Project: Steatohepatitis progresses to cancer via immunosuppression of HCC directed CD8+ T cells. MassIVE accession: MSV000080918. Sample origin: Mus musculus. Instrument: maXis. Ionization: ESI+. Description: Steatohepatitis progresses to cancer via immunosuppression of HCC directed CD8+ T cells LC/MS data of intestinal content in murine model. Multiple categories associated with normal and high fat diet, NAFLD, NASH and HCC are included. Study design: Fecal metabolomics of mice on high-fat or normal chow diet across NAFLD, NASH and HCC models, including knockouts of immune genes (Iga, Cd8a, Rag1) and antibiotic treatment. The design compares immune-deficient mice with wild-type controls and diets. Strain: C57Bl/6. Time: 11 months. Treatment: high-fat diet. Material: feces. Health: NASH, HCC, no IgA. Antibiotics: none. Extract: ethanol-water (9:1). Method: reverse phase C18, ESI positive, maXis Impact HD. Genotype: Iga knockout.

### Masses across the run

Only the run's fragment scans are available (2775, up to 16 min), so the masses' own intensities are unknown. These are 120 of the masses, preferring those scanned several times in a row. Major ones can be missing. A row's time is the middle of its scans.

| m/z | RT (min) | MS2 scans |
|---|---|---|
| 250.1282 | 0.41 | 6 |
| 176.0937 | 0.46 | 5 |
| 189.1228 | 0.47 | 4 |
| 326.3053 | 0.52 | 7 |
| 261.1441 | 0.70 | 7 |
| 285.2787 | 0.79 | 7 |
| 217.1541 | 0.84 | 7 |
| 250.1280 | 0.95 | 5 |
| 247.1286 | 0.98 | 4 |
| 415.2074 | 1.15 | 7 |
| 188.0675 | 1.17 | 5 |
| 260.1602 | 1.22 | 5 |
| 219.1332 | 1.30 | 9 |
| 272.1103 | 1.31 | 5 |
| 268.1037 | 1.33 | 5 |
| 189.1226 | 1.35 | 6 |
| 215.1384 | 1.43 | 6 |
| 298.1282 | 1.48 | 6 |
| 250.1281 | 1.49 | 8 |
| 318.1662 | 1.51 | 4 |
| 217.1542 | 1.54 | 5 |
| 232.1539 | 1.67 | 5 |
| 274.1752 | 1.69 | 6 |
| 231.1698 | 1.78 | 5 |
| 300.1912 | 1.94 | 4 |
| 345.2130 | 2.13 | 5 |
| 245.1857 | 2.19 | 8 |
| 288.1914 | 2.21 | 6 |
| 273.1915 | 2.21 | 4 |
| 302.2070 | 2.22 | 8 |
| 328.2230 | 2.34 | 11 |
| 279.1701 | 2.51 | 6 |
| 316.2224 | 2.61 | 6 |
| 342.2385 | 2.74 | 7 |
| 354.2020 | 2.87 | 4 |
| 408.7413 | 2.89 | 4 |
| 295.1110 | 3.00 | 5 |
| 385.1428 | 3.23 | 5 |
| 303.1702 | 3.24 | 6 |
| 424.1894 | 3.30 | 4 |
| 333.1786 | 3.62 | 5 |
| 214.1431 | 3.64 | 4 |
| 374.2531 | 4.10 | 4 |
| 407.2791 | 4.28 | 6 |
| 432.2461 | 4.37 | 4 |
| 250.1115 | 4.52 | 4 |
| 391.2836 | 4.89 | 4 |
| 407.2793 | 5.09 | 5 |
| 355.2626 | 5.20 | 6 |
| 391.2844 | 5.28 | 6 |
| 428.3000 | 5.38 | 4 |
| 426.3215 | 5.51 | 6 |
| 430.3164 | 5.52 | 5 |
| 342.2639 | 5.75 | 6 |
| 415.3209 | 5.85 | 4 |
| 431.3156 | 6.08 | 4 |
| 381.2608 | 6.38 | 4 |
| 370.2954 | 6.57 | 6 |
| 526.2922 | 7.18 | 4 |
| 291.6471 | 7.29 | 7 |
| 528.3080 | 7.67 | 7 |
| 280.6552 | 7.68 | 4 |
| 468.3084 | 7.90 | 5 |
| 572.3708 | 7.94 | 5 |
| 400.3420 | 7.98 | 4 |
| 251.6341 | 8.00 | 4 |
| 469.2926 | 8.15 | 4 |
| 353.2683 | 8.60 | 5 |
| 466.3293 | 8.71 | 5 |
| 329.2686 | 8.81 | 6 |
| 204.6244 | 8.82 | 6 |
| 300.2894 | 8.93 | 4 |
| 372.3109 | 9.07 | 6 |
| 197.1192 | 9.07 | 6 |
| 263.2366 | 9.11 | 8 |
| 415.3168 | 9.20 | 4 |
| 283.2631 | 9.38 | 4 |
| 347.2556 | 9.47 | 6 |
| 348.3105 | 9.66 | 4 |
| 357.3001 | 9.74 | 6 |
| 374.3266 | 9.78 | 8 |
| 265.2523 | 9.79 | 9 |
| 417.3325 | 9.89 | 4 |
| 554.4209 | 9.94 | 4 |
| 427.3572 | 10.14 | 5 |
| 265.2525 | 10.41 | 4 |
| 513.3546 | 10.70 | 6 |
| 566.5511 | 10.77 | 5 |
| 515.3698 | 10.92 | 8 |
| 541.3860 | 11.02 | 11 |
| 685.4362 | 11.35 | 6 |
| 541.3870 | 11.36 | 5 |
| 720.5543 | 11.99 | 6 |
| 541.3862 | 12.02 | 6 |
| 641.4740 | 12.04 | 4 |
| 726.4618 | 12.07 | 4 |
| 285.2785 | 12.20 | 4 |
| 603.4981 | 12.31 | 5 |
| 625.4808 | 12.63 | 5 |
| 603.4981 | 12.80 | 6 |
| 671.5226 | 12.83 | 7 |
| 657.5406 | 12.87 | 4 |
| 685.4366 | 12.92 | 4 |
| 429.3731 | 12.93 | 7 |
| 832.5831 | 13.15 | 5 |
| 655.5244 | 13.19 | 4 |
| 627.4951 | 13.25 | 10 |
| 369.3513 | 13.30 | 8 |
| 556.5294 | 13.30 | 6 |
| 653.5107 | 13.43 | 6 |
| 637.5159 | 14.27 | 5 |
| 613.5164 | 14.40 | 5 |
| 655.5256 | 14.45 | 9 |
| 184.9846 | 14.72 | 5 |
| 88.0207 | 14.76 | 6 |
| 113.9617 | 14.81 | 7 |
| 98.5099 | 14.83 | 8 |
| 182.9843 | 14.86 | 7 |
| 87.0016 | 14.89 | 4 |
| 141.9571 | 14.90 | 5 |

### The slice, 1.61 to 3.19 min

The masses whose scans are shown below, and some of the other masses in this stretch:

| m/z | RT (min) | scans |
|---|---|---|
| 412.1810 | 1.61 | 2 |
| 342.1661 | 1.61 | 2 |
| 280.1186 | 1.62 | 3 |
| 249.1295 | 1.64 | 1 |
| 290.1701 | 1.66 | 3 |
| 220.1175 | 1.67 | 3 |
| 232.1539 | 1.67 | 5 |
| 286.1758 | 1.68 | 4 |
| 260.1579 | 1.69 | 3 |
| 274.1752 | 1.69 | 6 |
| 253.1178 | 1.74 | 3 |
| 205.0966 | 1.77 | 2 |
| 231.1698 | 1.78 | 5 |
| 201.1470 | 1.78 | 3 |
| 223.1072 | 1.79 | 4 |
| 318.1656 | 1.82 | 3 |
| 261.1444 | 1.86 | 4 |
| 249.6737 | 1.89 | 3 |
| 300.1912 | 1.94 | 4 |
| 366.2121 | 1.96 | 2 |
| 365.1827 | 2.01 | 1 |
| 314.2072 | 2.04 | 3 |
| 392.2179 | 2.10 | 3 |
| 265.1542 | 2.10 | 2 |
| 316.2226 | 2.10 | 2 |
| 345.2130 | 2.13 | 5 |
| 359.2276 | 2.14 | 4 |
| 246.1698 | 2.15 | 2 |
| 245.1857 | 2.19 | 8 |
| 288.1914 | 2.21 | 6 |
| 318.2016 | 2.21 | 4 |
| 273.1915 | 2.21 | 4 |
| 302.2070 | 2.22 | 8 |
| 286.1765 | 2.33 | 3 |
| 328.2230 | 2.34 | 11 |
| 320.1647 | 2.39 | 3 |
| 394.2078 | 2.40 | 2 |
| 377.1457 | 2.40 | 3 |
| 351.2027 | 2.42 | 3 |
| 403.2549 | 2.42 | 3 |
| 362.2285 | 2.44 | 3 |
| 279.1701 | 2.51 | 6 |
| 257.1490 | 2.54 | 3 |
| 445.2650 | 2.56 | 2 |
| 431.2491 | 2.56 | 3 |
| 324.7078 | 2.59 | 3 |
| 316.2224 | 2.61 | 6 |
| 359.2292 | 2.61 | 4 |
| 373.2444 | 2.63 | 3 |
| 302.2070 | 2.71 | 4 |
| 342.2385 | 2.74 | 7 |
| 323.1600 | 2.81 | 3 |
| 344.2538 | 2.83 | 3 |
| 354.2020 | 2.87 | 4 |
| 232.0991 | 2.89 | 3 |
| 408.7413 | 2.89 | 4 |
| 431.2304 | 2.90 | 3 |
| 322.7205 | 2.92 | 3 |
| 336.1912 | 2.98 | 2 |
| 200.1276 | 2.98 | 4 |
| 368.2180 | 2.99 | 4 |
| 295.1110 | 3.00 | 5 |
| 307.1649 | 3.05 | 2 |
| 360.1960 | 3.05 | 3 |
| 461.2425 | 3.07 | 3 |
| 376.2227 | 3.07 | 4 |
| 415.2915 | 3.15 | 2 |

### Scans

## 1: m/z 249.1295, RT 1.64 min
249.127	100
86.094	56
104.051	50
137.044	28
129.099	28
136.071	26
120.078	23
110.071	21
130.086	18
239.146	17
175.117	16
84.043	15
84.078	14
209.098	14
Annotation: Fragments with one fitting formula: 84.043 C4H6NO+. Often a marker: 84.043 (glutamate or glutamine fragment); isomers are possible. No formula scored well. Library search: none.

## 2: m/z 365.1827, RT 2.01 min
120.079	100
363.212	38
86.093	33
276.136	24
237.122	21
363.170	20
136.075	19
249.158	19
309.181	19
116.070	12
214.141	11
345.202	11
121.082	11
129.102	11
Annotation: Fragments with one fitting formula: 136.075 C8H10NO+, 129.102 C6H13N2O+, 116.070 C5H10NO2+. Often a marker: 136.075 (tyrosine immonium); isomers are possible. No formula scored well. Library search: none.

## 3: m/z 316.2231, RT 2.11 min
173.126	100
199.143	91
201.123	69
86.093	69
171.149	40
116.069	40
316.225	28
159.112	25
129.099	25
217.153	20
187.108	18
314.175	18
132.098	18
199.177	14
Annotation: Best ion formula, uncertain: C15H30N3O4+. This scan alone may not settle the call.

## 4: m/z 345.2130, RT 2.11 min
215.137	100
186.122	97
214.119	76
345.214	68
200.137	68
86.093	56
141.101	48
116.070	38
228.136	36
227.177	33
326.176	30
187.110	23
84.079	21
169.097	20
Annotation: Fragments with one fitting formula: 116.070 C5H10NO2+. No formula scored well. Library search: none.

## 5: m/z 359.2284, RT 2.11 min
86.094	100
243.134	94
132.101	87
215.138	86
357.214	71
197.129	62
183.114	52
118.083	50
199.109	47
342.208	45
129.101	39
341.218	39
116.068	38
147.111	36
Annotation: Ion formula C16H31N4O5+; adduct and structure open. This scan alone may not settle the call.

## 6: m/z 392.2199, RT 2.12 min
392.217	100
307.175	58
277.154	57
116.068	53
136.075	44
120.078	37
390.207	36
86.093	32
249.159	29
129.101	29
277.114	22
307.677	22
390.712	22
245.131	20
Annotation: Fragments with one fitting formula: 136.075 C8H10NO+. Often a marker: 136.075 (tyrosine immonium); isomers are possible. No formula scored well. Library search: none.

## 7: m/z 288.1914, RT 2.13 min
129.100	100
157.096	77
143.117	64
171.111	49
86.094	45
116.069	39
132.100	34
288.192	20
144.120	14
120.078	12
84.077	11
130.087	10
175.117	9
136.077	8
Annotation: Best ion formula, uncertain: C13H26N3O4+. This scan alone may not settle the call.

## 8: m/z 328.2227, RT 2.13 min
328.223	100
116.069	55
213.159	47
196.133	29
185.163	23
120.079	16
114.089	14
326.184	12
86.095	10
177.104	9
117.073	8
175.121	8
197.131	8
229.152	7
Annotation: Likely formula C16H29N3O4 ([M+H]+, ion C16H30N3O4+). This scan alone may not settle the call. (p = 0.92).
Structure candidates for C16H29N3O4 [M+H]+, most likely first: Ile-Val-Pro, CCC(C)C(N)C(=O)NC(C(=O)N1CCCC1C(=O)O)C(C)C (6%); Val-Leu-Pro, CC(C)CC(NC(=O)C(N)C(C)C)C(=O)N1CCCC1C(=O)O (3%); Leu-Val-Pro, CC(C)CC(N)C(=O)NC(C(=O)N1CCCC1C(=O)O)C(C)C (3%); not listed (88%)
Fragment ions: 328.223 precursor; 229.152 C11H21N2O3+ loss of C5H9NO; 197.131 C15H17+; 196.133 C11H18NO2+ loss of C5H12N2O2; 185.163 C10H21N2O+ loss of C6H9NO3; 175.121 C11H15N2+; 116.069 C5H10NO2+; 86.095 C5H12N+

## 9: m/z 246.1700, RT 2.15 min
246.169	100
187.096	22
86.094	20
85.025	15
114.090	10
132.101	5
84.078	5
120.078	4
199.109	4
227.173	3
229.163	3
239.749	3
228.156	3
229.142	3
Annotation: Ion formula C12H24NO4+; adduct and structure open.

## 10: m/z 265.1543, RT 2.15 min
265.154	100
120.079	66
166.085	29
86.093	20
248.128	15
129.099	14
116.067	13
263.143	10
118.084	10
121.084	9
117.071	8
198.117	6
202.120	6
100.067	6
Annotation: Likely formula C14H20N2O3 ([M+H]+, ion C14H21N2O3+).

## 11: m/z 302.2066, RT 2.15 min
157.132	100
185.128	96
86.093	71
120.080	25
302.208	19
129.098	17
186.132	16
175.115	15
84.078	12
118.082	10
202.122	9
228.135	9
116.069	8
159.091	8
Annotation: Likely formula C14H27N3O4 ([M+H]+, ion C14H28N3O4+). This scan alone may not settle the call. (p = 0.91).
Structure candidates for C14H27N3O4 [M+H]+, most likely first: Ala-Leu-Val, CC(C)CC(NC(=O)C(C)N)C(=O)NC(C(=O)O)C(C)C (16%); Ala-Ile-Val, CCC(C)C(NC(=O)C(C)N)C(=O)NC(C(=O)O)C(C)C (8%); Ala-Val-Leu, CC(C)CC(NC(=O)C(NC(=O)C(C)N)C(C)C)C(=O)O (3%); not listed (73%)
Fragment ions: 302.208 precursor; 202.122 C13H16NO+; 185.128 C9H17N2O2+ loss of C5H11NO2; 159.091 C10H11N2+; 157.132 C8H17N2O+ loss of C6H11NO3; 120.080 C8H10N+

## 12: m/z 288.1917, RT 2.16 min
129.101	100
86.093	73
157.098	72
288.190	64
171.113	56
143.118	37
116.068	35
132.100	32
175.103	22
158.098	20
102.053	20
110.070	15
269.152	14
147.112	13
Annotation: Ion formula C13H26N3O4+; adduct and structure open. This scan alone may not settle the call.

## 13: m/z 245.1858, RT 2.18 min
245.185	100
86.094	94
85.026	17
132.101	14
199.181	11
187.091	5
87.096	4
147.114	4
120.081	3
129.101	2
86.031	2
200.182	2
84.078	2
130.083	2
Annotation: Ion formula C12H25N2O3+; adduct and structure open. This scan alone may not settle the call.

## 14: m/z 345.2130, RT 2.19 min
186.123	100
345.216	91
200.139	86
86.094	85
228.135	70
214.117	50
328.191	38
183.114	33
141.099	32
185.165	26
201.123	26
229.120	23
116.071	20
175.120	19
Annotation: No formula scored well. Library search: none.

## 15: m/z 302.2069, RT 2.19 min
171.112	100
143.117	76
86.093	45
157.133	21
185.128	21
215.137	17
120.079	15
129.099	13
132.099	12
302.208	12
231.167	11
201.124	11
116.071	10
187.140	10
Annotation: Best ion formula, uncertain: C14H28N3O4+. This scan alone may not settle the call. (p = 0.82).
Structure candidates for C14H27N3O4 [M+H]+, most likely first: Gly-Leu-Ile, CCC(C)C(NC(=O)C(CC(C)C)NC(=O)CN)C(=O)O (10%); Gly-Ile-Ile, CCC(C)C(NC(=O)C(NC(=O)CN)C(C)CC)C(=O)O (7%); Gly-Ile-Leu, CCC(C)C(NC(=O)CN)C(=O)NC(CC(C)C)C(=O)O (6%); Gly-Leu-Leu, CC(C)CC(NC(=O)C(CC(C)C)NC(=O)CN)C(=O)O (5%); Ala-Val-Leu, CC(C)CC(NC(=O)C(NC(=O)C(C)N)C(C)C)C(=O)O (4%); not listed (68%)
Fragment ions: 302.208 precursor; 215.137 C10H19N2O3+ loss of C4H9NO; 201.124 C12H15N3+•; 185.128 C9H17N2O2+ loss of C5H11NO2; 171.112 C8H15N2O2+ loss of C6H13NO2; 157.133 C8H17N2O+ loss of C6H11NO3; 143.117 C7H15N2O+ loss of C7H13NO3; 120.079 C8H10N+

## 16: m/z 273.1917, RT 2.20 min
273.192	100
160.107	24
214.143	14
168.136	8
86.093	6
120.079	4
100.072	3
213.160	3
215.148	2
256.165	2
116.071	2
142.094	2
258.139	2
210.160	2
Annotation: Likely formula C12H24N4O3 ([M+H]+, ion C12H25N4O3+). This scan alone may not settle the call. (p = 0.93).
Structure candidates for C12H24N4O3 [M+H]+, most likely first: CCC(C)C(NC(=O)CCCCNC(=N)N)C(=O)O (in silico) (11%); CC(C)CC(NC(=O)CCCCNC(=N)N)C(=O)O (in silico) (7%); not listed (82%)
Fragment ions: 273.192 precursor; 214.143 C11H20NO3+ loss of CH5N3; 168.136 C10H18NO+ loss of C2H7N3O2; 160.107 C6H14N3O2+ loss of C6H11NO; 116.071 C5H10NO2+ loss of C7H15N3O

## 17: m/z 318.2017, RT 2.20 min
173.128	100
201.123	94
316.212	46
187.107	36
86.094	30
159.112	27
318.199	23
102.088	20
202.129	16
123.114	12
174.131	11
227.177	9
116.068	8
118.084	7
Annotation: Ion formula C14H28N3O5+; adduct and structure open. This scan alone may not settle the call.

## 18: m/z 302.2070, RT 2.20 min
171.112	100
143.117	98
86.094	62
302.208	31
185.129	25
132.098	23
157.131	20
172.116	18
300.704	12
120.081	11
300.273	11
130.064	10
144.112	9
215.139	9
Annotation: Best ion formula, uncertain: C14H28N3O4+. This scan alone may not settle the call. (p = 0.82).
Structure candidates for C14H27N3O4 [M+H]+, most likely first: Gly-Leu-Ile, CCC(C)C(NC(=O)C(CC(C)C)NC(=O)CN)C(=O)O (10%); Gly-Ile-Ile, CCC(C)C(NC(=O)C(NC(=O)CN)C(C)CC)C(=O)O (7%); Gly-Ile-Leu, CCC(C)C(NC(=O)CN)C(=O)NC(CC(C)C)C(=O)O (6%); Gly-Leu-Leu, CC(C)CC(NC(=O)C(CC(C)C)NC(=O)CN)C(=O)O (5%); Ala-Val-Leu, CC(C)CC(NC(=O)C(NC(=O)C(C)N)C(C)C)C(=O)O (4%); not listed (68%)
Fragment ions: 302.208 precursor; 171.112 C8H15N2O2+ loss of C6H13NO2; 157.131 C8H17N2O+ loss of C6H11NO3; 144.112 C6H14N3O+ loss of C8H14O3; 143.117 C7H15N2O+ loss of C7H13NO3; 130.064 C9H8N+

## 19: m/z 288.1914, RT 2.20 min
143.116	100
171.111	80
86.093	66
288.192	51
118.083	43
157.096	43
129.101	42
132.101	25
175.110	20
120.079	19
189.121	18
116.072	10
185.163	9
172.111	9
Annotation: Fragments with one fitting formula: 157.096 C7H13N2O2+, 132.101 C6H14NO2+, 120.079 C8H10N+. Often a marker: 120.079 (phenylalanine immonium); isomers are possible. No formula scored well. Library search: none.

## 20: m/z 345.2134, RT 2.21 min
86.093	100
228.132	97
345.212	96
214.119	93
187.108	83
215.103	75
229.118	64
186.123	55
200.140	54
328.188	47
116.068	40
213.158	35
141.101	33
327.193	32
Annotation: Likely formula C15H28N4O5 ([M+H]+, ion C15H29N4O5+). This scan alone may not settle the call. (p = 0.91).
Structure candidates for C15H28N4O5 [M+H]+, most likely first: Ile-Asn-Val, CCC(C)C(N)C(=O)NC(CC(N)=O)C(=O)NC(C(=O)O)C(C)C (13%); Leu-Asn-Val, CC(C)CC(N)C(=O)NC(CC(N)=O)C(=O)NC(C(=O)O)C(C)C (8%); not listed (79%)
Fragment ions: 345.212 precursor; 229.118 C10H17N2O4+ loss of C5H12N2O; 228.132 C10H18N3O3+ loss of C5H11NO2; 215.103 C12H13N3O+•; 213.158 C11H21N2O2+ loss of C4H8N2O3; 187.108 C11H13N3+•; 186.123 C8H16N3O2+ loss of C7H13NO3; 141.101 C7H13N2O+

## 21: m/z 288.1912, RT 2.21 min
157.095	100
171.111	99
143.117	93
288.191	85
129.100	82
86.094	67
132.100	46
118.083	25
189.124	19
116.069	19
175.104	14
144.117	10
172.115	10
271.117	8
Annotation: Likely formula C13H25N3O4 ([M+H]+, ion C13H26N3O4+). This scan alone may not settle the call. (p = 0.74).
Structure candidates for C13H25N3O4 [M+H]+, most likely first: Gly-Ile-Val, CCC(C)C(NC(=O)CN)C(=O)NC(C(=O)O)C(C)C (12%); Val-Gly-Ile, CCC(C)C(NC(=O)CNC(=O)C(N)C(C)C)C(=O)O (7%); Gly-Val-Ile, CCC(C)C(NC(=O)C(NC(=O)CN)C(C)C)C(=O)O (4%); Ile-Gly-Val, CCC(C)C(N)C(=O)NCC(=O)NC(C(=O)O)C(C)C (3%); Val-Gly-Leu, CC(C)CC(NC(=O)CNC(=O)C(N)C(C)C)C(=O)O (3%); not listed (71%)
Fragment ions: 288.191 precursor; 189.124 C11H15N3+•; 171.111 C8H15N2O2+ loss of C5H11NO2; 157.095 C7H13N2O2+ loss of C6H13NO2; 143.117 C7H15N2O+ loss of C6H11NO3; 132.100 C6H14NO2+ loss of C7H12N2O2

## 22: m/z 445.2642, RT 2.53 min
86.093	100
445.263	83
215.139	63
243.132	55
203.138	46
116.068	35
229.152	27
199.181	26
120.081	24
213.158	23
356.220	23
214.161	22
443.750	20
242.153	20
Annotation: Best ion formula, uncertain: C20H37N4O7+. This scan alone may not settle the call.

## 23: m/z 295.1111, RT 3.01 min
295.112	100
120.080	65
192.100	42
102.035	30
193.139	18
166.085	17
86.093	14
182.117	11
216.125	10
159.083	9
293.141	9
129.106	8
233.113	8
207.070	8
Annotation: Fragments with one fitting formula: 120.080 C8H10N+. Often a marker: 120.080 (phenylalanine immonium); isomers are possible. No formula scored well. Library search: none.

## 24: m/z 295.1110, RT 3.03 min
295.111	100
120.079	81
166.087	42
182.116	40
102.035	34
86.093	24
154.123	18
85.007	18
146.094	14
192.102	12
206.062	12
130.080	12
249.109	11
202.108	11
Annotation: No formula scored well. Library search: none.

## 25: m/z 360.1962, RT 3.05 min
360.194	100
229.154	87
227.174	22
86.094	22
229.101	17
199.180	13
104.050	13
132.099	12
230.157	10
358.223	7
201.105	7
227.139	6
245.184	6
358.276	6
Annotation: Best ion formula, uncertain: C16H30N3O4S+. This scan alone may not settle the call.

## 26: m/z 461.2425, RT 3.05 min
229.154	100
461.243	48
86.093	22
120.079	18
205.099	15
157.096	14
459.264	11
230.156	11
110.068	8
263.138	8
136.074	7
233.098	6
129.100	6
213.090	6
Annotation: Likely formula C20H36N4O6S ([M+H]+, ion C20H37N4O6S+). (p = 0.89). Class: Carboxylic acids and derivatives.
Structure candidates for C20H36N4O6S [M+H]+, most likely first: CCC(C)C(NC(=O)C1CCCN1C(=O)C(CCSC)NC(=O)C(N)C(C)O)C(=O)O (in silico) (8%); CSCCC(NC(=O)C(N)C(C)O)C(=O)N1CCCC1C(=O)NC(CC(C)C)C(=O)O (in silico) (3%); not listed (89%)
Fragment ions: 461.243 precursor; 263.138 C14H19N2O3+; 233.098 C14H17OS+; 229.154 C11H21N2O3+; 213.090 C14H13O2+; 157.096 C7H13N2O2+; 136.074 C8H10NO+; 129.100 C6H13N2O+

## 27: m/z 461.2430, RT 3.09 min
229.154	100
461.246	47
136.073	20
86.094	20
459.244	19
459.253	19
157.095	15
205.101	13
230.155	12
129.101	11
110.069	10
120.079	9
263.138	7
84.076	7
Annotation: Ion formula C20H37N4O6S+; adduct and structure open. This scan alone may not settle the call.

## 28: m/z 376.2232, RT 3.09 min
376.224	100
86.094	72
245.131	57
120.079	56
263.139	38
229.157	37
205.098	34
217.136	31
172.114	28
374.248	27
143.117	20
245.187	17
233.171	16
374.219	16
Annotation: Fragments with one fitting formula: 143.117 C7H15N2O+. No formula scored well. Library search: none.

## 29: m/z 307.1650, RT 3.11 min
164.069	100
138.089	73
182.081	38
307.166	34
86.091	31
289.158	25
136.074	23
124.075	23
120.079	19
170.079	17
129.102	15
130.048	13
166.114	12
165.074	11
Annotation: Likely formula C16H22N2O4 ([M+H]+, ion C16H23N2O4+). (p = 0.86).
Fragment ions: 307.166 precursor; 182.081 C9H12NO3+ loss of C7H11NO; 170.079 C8H12NO3+ loss of C8H11NO; 164.069 C9H10NO2+ loss of C7H13NO2; 138.089 C8H12NO+ loss of C8H11NO3; 129.102 C6H13N2O+ loss of C10H10O3; 124.075 C7H10NO+ loss of C9H13NO3; 120.079 C8H10N+ loss of C8H13NO4

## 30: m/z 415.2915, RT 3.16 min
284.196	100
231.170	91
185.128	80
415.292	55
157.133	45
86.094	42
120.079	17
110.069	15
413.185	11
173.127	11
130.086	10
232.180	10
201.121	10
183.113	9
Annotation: Fragments with one fitting formula: 157.133 C8H17N2O+, 130.086 C6H12NO2+. No formula scored well. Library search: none.

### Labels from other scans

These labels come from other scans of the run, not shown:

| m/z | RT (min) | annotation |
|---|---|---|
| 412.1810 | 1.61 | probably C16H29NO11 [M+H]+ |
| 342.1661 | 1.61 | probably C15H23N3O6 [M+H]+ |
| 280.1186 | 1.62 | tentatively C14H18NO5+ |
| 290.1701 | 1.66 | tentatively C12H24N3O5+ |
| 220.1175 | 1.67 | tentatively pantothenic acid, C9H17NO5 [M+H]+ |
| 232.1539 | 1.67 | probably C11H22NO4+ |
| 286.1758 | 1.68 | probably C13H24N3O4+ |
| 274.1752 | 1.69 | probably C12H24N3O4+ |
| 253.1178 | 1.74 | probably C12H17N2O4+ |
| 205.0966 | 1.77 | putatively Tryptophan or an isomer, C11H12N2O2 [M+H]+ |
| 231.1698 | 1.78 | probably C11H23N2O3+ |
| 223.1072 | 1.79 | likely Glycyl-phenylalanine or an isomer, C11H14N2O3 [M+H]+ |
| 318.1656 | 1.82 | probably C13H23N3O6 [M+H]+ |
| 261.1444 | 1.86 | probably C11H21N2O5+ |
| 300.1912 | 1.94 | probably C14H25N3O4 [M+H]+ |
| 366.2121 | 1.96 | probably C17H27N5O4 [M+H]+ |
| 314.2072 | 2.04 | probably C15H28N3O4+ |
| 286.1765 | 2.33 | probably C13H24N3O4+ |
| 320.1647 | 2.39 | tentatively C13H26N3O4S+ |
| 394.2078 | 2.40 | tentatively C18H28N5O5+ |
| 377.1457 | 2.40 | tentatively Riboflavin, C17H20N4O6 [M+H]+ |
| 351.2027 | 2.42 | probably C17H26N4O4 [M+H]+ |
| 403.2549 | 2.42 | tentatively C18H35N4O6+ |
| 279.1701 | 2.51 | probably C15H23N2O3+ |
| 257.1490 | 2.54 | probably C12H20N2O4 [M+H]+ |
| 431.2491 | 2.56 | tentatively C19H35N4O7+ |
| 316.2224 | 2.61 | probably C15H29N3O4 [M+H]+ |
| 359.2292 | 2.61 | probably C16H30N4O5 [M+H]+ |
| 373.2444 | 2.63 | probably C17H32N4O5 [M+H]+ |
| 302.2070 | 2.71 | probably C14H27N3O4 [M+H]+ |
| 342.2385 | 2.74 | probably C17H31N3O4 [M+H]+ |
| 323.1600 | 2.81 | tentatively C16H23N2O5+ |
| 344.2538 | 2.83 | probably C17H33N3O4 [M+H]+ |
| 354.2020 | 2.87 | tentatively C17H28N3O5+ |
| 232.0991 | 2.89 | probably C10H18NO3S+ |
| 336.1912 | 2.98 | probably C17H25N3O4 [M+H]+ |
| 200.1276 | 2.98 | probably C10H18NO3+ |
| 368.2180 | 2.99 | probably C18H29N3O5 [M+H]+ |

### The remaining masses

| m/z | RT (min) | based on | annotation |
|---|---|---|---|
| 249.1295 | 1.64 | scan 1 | unlabelled |
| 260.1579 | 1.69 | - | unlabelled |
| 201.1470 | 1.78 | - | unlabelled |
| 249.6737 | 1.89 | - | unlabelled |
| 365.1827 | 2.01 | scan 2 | unlabelled |
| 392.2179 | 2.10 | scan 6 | unlabelled |
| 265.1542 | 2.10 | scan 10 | probably C14H20N2O3 [M+H]+ |
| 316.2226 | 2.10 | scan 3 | tentatively C15H30N3O4+ |
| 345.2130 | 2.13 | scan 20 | probably C15H28N4O5 [M+H]+ |
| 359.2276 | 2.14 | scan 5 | probably C16H31N4O5+ |
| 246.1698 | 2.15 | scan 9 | probably C12H24NO4+ |
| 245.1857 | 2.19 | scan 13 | probably C12H25N2O3+ |
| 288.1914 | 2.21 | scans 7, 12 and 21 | probably C13H25N3O4 [M+H]+ |
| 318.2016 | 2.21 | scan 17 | probably C14H28N3O5+ |
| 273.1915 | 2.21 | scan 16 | probably C12H24N4O3 [M+H]+ |
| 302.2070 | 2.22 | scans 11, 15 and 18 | probably C14H27N3O4 [M+H]+ |
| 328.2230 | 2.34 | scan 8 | probably C16H29N3O4 [M+H]+ |
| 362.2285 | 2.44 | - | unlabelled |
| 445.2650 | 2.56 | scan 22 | tentatively C20H37N4O7+ |
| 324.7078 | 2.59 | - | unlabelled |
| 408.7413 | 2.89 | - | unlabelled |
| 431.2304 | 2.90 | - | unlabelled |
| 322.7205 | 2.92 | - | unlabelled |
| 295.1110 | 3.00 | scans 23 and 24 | unlabelled |
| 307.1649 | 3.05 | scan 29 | probably C16H22N2O4 [M+H]+ |
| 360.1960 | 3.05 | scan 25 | tentatively C16H30N3O4S+ |
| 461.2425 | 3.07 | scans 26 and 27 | probably C20H36N4O6S [M+H]+ |
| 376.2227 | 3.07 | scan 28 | unlabelled |
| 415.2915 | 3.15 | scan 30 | unlabelled |